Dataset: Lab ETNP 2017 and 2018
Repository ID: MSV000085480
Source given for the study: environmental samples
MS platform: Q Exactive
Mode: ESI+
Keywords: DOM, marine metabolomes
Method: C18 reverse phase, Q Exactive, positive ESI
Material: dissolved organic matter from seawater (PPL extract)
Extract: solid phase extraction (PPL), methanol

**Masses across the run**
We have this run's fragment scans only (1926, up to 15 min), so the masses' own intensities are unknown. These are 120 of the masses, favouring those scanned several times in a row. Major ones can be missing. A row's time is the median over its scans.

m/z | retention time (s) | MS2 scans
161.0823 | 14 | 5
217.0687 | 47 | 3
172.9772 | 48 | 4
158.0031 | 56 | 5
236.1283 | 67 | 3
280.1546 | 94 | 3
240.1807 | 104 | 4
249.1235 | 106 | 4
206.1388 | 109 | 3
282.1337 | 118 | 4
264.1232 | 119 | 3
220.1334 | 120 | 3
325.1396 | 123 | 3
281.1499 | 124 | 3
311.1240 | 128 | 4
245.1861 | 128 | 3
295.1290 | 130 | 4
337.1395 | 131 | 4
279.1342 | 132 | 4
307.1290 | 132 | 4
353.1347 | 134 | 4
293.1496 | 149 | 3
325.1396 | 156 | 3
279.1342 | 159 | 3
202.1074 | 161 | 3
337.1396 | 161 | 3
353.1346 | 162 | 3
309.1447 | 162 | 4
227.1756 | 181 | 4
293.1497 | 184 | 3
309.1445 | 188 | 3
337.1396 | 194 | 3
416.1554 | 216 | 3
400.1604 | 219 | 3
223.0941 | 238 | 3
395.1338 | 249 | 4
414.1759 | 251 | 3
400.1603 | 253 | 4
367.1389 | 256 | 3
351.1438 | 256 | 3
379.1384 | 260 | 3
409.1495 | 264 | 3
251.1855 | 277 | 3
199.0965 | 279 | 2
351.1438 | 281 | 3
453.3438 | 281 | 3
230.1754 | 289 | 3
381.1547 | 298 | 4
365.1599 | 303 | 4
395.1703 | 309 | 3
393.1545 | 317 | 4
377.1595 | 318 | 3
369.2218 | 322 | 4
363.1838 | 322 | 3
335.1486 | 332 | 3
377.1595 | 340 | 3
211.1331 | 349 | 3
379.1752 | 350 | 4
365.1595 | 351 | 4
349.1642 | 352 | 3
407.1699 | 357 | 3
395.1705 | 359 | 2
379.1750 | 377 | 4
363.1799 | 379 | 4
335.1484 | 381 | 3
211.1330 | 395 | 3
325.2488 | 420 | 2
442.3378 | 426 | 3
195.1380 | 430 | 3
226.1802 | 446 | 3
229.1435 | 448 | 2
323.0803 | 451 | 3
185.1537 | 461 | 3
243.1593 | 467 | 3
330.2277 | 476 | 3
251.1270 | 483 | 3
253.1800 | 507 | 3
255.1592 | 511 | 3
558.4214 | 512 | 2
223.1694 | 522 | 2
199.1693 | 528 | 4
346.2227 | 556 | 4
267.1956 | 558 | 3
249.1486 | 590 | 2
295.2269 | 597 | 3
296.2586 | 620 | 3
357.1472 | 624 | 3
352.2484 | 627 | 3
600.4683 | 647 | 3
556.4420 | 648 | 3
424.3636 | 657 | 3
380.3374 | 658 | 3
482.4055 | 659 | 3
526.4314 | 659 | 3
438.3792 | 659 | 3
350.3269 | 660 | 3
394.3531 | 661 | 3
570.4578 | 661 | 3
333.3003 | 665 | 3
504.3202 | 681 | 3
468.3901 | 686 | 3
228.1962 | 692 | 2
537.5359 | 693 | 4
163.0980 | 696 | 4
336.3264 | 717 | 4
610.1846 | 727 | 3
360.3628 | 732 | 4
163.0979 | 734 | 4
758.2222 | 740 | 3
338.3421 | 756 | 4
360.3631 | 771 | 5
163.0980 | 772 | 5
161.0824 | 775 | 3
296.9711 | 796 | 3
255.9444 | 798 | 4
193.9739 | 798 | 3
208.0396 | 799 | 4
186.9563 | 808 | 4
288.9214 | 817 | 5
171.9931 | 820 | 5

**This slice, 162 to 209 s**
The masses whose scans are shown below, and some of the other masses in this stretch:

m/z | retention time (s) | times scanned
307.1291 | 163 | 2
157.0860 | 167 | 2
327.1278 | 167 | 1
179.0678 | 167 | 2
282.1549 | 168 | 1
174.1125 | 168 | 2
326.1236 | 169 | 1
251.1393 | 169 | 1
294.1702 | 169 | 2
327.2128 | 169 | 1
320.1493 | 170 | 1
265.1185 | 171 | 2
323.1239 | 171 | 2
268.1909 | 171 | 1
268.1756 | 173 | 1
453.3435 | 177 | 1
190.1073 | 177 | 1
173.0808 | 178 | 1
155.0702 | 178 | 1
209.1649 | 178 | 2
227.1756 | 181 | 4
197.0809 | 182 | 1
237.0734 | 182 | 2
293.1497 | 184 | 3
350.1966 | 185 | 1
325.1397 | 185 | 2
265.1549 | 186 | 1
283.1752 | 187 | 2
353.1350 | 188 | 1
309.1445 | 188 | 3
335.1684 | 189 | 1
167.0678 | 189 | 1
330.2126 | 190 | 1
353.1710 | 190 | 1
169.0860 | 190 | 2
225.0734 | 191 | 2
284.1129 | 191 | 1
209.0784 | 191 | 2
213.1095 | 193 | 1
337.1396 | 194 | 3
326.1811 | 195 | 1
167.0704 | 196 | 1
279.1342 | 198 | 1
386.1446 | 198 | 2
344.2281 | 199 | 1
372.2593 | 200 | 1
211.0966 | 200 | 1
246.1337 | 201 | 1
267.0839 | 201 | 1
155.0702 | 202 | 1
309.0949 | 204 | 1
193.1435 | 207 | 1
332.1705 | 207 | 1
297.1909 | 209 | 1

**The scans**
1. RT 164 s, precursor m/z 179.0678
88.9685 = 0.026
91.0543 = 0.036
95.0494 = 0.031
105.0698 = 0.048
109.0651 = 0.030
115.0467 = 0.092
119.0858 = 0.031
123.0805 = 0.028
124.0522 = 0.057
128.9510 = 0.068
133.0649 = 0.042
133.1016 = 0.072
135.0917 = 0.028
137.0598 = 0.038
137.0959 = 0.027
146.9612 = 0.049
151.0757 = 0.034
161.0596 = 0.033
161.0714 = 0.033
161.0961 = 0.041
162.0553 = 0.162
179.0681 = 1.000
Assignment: Tentative composition C8H12NaO3+. This scan alone may not settle the call.

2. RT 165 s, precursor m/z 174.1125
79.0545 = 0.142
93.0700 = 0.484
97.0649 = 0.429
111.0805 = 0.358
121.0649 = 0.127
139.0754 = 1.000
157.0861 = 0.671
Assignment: Ion C8H16NO3+, likely [M+NH4]+ of C8H12O3; structure open. Estimated probability 0.93.
Peaks: 79.0545: C6H7+; 93.0700: C7H9+; 97.0649: C6H9O+ loss of C2H7NO2; 111.0805: C7H11O+ loss of CH5NO2; 121.0649: C8H9O+ loss of 2 H2O + NH3; 139.0754: C8H11O2+ loss of H2O + NH3; 157.0861: C8H13O3+ loss of NH3

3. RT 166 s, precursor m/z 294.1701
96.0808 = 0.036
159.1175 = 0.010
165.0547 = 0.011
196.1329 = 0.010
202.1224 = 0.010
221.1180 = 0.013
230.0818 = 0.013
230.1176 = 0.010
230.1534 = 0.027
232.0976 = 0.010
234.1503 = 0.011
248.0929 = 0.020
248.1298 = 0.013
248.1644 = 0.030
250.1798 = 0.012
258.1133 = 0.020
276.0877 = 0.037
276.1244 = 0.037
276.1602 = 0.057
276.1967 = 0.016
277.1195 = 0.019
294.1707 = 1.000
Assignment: Composition C16H24NO4+; not identified further. Estimated probability 0.95.
Peaks: 96.0808: C6H10N+ loss of C10H14O4; 159.1175: C12H15+ loss of C4H9NO4; 165.0547: C9H9O3+ loss of C7H15NO; 196.1329: C11H18NO2+ loss of C5H6O2; 202.1224: C13H16NO+ loss of C3H8O3; 221.1180: C13H17O3+ loss of C3H7NO; 230.1176: C14H16NO2+; 230.1534: C15H20NO+ loss of CH2O2 + H2O; 232.0976: C13H14NO3+; 248.1644: C15H22NO2+ loss of CH2O2; 250.1798: C15H24NO2+ loss of CO2; 276.1602: C16H22NO3+ loss of H2O; 294.1707: precursor

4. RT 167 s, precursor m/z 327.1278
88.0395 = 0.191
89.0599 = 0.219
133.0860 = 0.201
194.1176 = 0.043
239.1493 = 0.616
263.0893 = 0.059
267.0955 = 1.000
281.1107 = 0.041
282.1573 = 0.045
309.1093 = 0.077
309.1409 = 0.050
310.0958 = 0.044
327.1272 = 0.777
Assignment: Fragments with one fitting formula: 133.0860 C6H13O3+, 89.0599 C4H9O2+, 88.0395 C3H6NO2+.

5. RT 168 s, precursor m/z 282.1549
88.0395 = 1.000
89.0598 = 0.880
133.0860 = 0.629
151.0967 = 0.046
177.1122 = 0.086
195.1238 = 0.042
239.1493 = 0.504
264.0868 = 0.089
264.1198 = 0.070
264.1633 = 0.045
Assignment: Tentatively NC(=O)OCCOCCOCCOCCOCCO (C11H23NO7, [M+H]+). Estimated probability 0.67.
Peaks: 88.0395: C3H6NO2+ loss of C8H18O5; 89.0598: C4H9O2+ loss of C7H15NO5; 133.0860: C6H13O3+ loss of C5H11NO4; 151.0967: C6H15O4+ loss of C5H9NO3; 177.1122: C8H17O4+ loss of C3H7NO3; 195.1238: C8H19O5+ loss of C3H5NO2; 239.1493: C10H23O6+ loss of HNCO
Possible structures for C11H23NO7 [M+H]+ (probability): NC(=O)OCCOCCOCCOCCOCCO 0.67; none of these 0.33

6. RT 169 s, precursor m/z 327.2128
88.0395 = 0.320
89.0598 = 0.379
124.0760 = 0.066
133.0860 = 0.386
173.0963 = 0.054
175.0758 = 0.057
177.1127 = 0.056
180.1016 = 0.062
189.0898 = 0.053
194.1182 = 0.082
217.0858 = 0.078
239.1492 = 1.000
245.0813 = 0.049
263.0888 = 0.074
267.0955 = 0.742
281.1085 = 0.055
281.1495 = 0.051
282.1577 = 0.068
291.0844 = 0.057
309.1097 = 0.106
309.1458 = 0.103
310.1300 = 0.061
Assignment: Fragments with one fitting formula: 133.0860 C6H13O3+, 124.0760 C7H10NO+, 89.0598 C4H9O2+, 88.0395 C3H6NO2+.

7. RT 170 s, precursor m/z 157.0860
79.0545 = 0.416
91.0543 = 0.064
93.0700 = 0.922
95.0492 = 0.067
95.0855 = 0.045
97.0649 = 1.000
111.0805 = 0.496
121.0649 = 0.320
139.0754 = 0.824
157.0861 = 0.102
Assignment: Elutes with scan 2, and the two masses fit one molecule, C8H12O3, as [M+NH4]+ there and [M+H]+ here. That would make the ion C8H13O3+.
Peaks: 79.0545: C6H7+ loss of C2H6O3; 91.0543: C7H7+; 93.0700: C7H9+ loss of CH2O2 + H2O; 95.0492: C6H7O+ loss of C2H6O2; 95.0855: C7H11+ loss of CH2O3; 97.0649: C6H9O+ loss of C2H4O2; 111.0805: C7H11O+ loss of CH2O2; 121.0649: C8H9O+ loss of 2 H2O; 139.0754: C8H11O2+ loss of H2O; 157.0861: precursor

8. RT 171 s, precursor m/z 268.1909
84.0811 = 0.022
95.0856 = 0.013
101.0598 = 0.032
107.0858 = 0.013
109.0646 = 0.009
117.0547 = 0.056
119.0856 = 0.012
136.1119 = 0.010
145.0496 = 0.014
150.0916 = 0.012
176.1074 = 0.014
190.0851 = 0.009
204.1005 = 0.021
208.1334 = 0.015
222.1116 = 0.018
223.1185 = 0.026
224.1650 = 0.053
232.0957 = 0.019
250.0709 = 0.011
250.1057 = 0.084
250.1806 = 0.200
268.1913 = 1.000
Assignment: Composition C15H26NO3+; not identified further. Estimated probability 0.97.
Peaks: 84.0811: C5H10N+ loss of C10H16O3; 95.0856: C7H11+ loss of C8H15NO3; 101.0598: C5H9O2+ loss of C10H17NO; 107.0858: C8H11+ loss of C7H15NO3; 109.0646: C7H9O+ loss of C8H17NO2; 117.0547: C5H9O3+ loss of C10H17N; 119.0856: C9H11+ loss of C6H15NO3; 136.1119: C9H14N+ loss of C6H12O3; 150.0916: C9H12NO+ loss of C6H14O2; 208.1334: C12H18NO2+ loss of C3H8O; 224.1650: C13H22NO2+ loss of C2H4O; 250.1806: C15H24NO2+ loss of H2O; 268.1913: precursor

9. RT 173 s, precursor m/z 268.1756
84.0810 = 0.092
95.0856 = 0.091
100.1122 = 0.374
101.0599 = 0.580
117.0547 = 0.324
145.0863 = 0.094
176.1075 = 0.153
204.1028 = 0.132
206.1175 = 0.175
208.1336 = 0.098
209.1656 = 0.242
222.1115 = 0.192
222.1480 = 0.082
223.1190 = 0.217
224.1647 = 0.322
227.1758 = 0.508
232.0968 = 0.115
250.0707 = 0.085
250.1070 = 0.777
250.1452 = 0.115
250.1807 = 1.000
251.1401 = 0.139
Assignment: Composition C11H26NO6+; not identified further. This scan alone may not settle the call.

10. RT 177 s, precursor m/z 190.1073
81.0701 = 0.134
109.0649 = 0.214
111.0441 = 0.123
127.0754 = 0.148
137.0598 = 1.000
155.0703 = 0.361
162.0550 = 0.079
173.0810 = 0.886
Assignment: Composition C8H16NO4+; not identified further. Estimated probability 1.00.
Peaks: 81.0701: C6H9+ loss of C2H7NO4; 109.0649: C7H9O+; 111.0441: C6H7O2+; 127.0754: C7H11O2+ loss of CH5NO2; 137.0598: C8H9O2+ loss of 2 H2O + NH3; 155.0703: C8H11O3+ loss of H2O + NH3; 173.0810: C8H13O4+ loss of NH3

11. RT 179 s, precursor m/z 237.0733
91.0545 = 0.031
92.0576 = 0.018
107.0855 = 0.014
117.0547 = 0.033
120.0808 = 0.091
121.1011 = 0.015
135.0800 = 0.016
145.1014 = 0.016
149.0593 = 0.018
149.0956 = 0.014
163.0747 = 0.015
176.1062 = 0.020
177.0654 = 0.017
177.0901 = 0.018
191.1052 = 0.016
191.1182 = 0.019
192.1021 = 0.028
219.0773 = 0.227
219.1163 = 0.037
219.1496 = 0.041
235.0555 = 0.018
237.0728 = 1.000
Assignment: Fragments with one fitting formula: 117.0547 C5H9O3+, 107.0855 C8H11+, 91.0545 C7H7+.

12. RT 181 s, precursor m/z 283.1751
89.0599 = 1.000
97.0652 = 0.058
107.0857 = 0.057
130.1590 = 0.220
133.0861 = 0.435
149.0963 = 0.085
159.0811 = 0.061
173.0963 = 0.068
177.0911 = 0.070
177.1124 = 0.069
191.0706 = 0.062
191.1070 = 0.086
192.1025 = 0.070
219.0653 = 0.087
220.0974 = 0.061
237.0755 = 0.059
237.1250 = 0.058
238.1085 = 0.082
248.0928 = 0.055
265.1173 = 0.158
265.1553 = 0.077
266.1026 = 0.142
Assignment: Fragments with one fitting formula: 133.0861 C6H13O3+, 130.1590 C8H20N+, 89.0599 C4H9O2+.

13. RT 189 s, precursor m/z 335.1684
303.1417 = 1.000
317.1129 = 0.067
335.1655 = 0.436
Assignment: Tentative composition C13H28NaO8+. Another ion of the same compound would help confirm this. Estimated probability 0.72.
Peaks: 303.1417: C12H24NaO7+ loss of CH4O; 335.1655: precursor

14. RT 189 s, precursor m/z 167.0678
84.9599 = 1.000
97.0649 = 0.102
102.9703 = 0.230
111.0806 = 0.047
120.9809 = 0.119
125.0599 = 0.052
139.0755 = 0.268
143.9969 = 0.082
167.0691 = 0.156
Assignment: Likely inorganic or metal-containing ion. This scan alone may not settle the call. Estimated probability 0.78.

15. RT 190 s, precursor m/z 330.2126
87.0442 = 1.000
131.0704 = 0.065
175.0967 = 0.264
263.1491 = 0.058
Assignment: Ion C13H32NO8+, likely [M+NH4]+ of C13H28O8; structure open. This scan alone may not settle the call. Estimated probability 0.86.
Peaks: 87.0442: C4H7O2+; 131.0704: C6H11O3+; 175.0967: C8H15O4+; 263.1491: C12H23O6+

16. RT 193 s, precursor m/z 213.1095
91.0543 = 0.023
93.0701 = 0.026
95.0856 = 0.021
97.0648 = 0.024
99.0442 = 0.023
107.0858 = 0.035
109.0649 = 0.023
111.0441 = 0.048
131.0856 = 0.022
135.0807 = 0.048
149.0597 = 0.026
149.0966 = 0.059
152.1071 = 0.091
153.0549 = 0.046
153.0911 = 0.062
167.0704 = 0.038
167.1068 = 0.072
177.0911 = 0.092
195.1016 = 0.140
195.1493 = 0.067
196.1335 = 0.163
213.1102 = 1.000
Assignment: Tentative composition C9H18NaO4+.

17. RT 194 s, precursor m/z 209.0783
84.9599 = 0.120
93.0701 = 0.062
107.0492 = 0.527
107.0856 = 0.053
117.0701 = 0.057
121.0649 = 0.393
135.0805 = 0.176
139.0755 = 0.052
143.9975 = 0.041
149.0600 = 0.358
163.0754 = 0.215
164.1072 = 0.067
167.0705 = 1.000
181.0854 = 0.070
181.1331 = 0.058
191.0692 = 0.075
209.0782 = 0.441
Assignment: Tentative composition C9H14NaO4+. Estimated probability 0.59.
Peaks: 93.0701: C7H9+ loss of C2H5NaO4; 107.0492: C7H7O+; 107.0856: C8H11+ loss of CH3NaO4; 117.0701: C9H9+; 121.0649: C8H9O+; 135.0805: C9H11O+; 139.0755: C8H11O2+ loss of CH3NaO2; 149.0600: C9H9O2+; 167.0705: C9H11O3+; 209.0782: precursor

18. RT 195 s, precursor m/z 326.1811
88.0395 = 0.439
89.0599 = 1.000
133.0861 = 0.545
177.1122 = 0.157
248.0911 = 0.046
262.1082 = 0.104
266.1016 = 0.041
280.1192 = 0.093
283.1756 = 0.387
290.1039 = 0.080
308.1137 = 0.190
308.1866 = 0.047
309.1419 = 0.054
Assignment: Likely NC(=O)OCCOCCOCCOCCOCCOCCO (C13H27NO8, [M+H]+). Estimated probability 0.71. Class: Carboxylic acids and derivatives.
Peaks: 88.0395: C3H6NO2+; 89.0599: C4H9O2+ (piece *CCOCCO); 133.0861: C6H13O3+ (piece *CCOCCOCCO); 177.1122: C8H17O4+ (piece *CCOCCOCCOCCO); 283.1756: C12H27O7+ loss of HNCO
Possible structures for C13H27NO8 [M+H]+ (probability): NC(=O)OCCOCCOCCOCCOCCOCCO 0.71; none of these 0.29

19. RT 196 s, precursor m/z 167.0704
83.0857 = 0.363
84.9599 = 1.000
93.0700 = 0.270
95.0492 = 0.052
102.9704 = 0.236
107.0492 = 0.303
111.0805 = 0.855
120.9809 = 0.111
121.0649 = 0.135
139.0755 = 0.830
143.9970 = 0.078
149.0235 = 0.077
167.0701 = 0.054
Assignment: Composition C9H11O3+; not identified further. Estimated probability 1.00.
Peaks: 83.0857: C6H11+ loss of C3O3; 93.0700: C7H9+ loss of C2H2O3; 95.0492: C6H7O+ loss of C3H4O2; 107.0492: C7H7O+ loss of C2H4O2; 111.0805: C7H11O+ loss of C2O2; 121.0649: C8H9O+ loss of CH2O2; 139.0755: C8H11O2+ loss of CO; 167.0701: precursor

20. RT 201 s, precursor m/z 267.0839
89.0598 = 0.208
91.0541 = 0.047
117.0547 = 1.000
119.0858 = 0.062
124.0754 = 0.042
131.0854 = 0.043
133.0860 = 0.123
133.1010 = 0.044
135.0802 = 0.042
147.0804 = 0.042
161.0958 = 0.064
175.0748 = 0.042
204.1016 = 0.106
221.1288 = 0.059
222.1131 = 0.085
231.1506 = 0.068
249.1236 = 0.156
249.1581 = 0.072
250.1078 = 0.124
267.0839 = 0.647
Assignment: Tentative composition C11H16NaO6+. Another ion of the same compound would help confirm this. Estimated probability 0.74.
Peaks: 89.0598: C4H9O2+ loss of C7H7NaO4; 91.0541: C7H7+ loss of C4H9NaO6; 117.0547: C5H9O3+ loss of C6H7NaO3; 119.0858: C9H11+ loss of C2H5NaO6; 131.0854: C10H11+; 133.0860: C6H13O3+ loss of C5H3NaO3; 135.0802: C9H11O+ loss of C2H5NaO5; 147.0804: C10H11O+; 175.0748: C11H11O2+; 267.0839: precursor

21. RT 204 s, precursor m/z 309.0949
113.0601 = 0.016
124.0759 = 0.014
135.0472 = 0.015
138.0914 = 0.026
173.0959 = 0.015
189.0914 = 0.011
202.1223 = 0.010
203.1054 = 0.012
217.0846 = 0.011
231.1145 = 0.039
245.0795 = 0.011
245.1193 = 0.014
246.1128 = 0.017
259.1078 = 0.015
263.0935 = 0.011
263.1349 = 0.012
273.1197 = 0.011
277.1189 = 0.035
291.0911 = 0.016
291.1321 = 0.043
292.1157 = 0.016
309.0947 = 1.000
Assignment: Composition C13H18NaO7+; not identified further. Another ion of the same compound would help confirm this.

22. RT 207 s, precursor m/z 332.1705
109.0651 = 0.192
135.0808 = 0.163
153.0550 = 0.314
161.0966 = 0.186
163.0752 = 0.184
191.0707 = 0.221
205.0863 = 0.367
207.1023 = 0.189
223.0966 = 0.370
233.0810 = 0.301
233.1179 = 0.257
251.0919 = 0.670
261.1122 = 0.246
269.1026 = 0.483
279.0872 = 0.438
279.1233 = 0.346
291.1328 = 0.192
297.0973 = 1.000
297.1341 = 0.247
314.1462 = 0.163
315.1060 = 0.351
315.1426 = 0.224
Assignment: Tentative composition C15H26NO7+. This spectrum alone may not be enough to confirm it. Estimated probability 0.58.
Peaks: 109.0651: C7H9O+; 135.0808: C9H11O+ loss of C6H15NO6; 153.0550: C8H9O3+ loss of C7H17NO4; 161.0966: C11H13O+; 163.0752: C10H11O2+; 205.0863: C12H13O3+; 207.1023: C12H15O3+; 223.0966: C12H15O4+; 233.0810: C13H13O4+; 233.1179: C14H17O3+; 251.0919: C13H15O5+; 261.1122: C15H17O4+; 269.1026: C13H17O6+; 279.1233: C15H19O5+ loss of 2 H2O + NH3; 297.1341: C15H21O6+ loss of H2O + NH3

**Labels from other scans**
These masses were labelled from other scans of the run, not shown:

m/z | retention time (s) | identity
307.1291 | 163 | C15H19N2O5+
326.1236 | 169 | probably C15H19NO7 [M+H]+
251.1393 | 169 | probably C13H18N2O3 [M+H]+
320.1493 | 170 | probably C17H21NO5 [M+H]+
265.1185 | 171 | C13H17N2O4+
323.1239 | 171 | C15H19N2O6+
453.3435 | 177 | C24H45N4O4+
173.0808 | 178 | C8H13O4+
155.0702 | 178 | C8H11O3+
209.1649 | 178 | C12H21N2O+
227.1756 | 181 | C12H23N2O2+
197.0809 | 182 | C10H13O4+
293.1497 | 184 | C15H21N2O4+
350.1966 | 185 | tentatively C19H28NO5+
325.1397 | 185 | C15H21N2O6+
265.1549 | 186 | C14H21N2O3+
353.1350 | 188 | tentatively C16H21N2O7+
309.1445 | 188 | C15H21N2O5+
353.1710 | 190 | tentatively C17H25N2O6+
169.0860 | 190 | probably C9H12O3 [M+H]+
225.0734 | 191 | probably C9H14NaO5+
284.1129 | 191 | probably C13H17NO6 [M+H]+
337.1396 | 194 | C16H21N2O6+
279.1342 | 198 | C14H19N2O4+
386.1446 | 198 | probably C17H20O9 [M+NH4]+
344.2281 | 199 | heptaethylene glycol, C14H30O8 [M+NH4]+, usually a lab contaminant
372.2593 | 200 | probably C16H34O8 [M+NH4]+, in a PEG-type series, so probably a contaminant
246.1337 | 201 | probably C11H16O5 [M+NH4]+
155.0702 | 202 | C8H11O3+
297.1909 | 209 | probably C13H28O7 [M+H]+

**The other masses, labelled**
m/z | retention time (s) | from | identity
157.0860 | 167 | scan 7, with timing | probably [M+H]+ of the molecule that gives 174.1125 (C8H12O3)
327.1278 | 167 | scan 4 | unknown
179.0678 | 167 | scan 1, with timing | probably [M+Na]+ of the molecule that gives 174.1125 (C8H12O3)
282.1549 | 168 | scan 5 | tentatively NC(=O)OCCOCCOCCOCCOCCO, C11H23NO7 [M+H]+, usually a lab contaminant
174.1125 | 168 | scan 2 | probably C8H12O3 [M+NH4]+
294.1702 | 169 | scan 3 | C16H24NO4+
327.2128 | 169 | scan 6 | unknown
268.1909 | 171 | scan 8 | C15H26NO3+
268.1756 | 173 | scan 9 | probably C11H26NO6+
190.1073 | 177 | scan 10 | C8H16NO4+
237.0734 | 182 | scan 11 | unknown
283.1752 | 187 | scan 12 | unknown
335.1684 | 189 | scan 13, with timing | probably [M+Na]+ of the molecule that gives 330.2126 (C13H28O8)
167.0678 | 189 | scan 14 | probably an inorganic or metal-containing ion
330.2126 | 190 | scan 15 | probably C13H28O8 [M+NH4]+
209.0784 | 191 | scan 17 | tentatively C9H14NaO4+
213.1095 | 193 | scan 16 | tentatively C9H18NaO4+
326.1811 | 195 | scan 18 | likely NC(=O)OCCOCCOCCOCCOCCOCCO, C13H27NO8 [M+H]+, usually a lab contaminant
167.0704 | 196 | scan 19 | C9H11O3+
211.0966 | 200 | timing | probably [M+H-H2O]+ of the molecule that gives 246.1337 (C11H16O5)
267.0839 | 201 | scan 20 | tentatively C11H16NaO6+
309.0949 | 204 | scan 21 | probably C13H18NaO7+
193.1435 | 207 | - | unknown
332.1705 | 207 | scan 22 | tentatively C15H26NO7+

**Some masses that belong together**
- At 168 s, 3 masses probably come from one molecule, C8H12O3: 174.1125 [M+NH4]+, 157.0860 [M+H]+ and 179.0678 [M+Na]+.
- At 190 s, 2 masses probably come from one molecule, C13H28O8: 330.2126 [M+NH4]+ and 335.1684 [M+Na]+.
- At 201 s, 2 masses probably come from one molecule, C11H16O5: 246.1337 [M+NH4]+ and 211.0966 [M+H-H2O]+.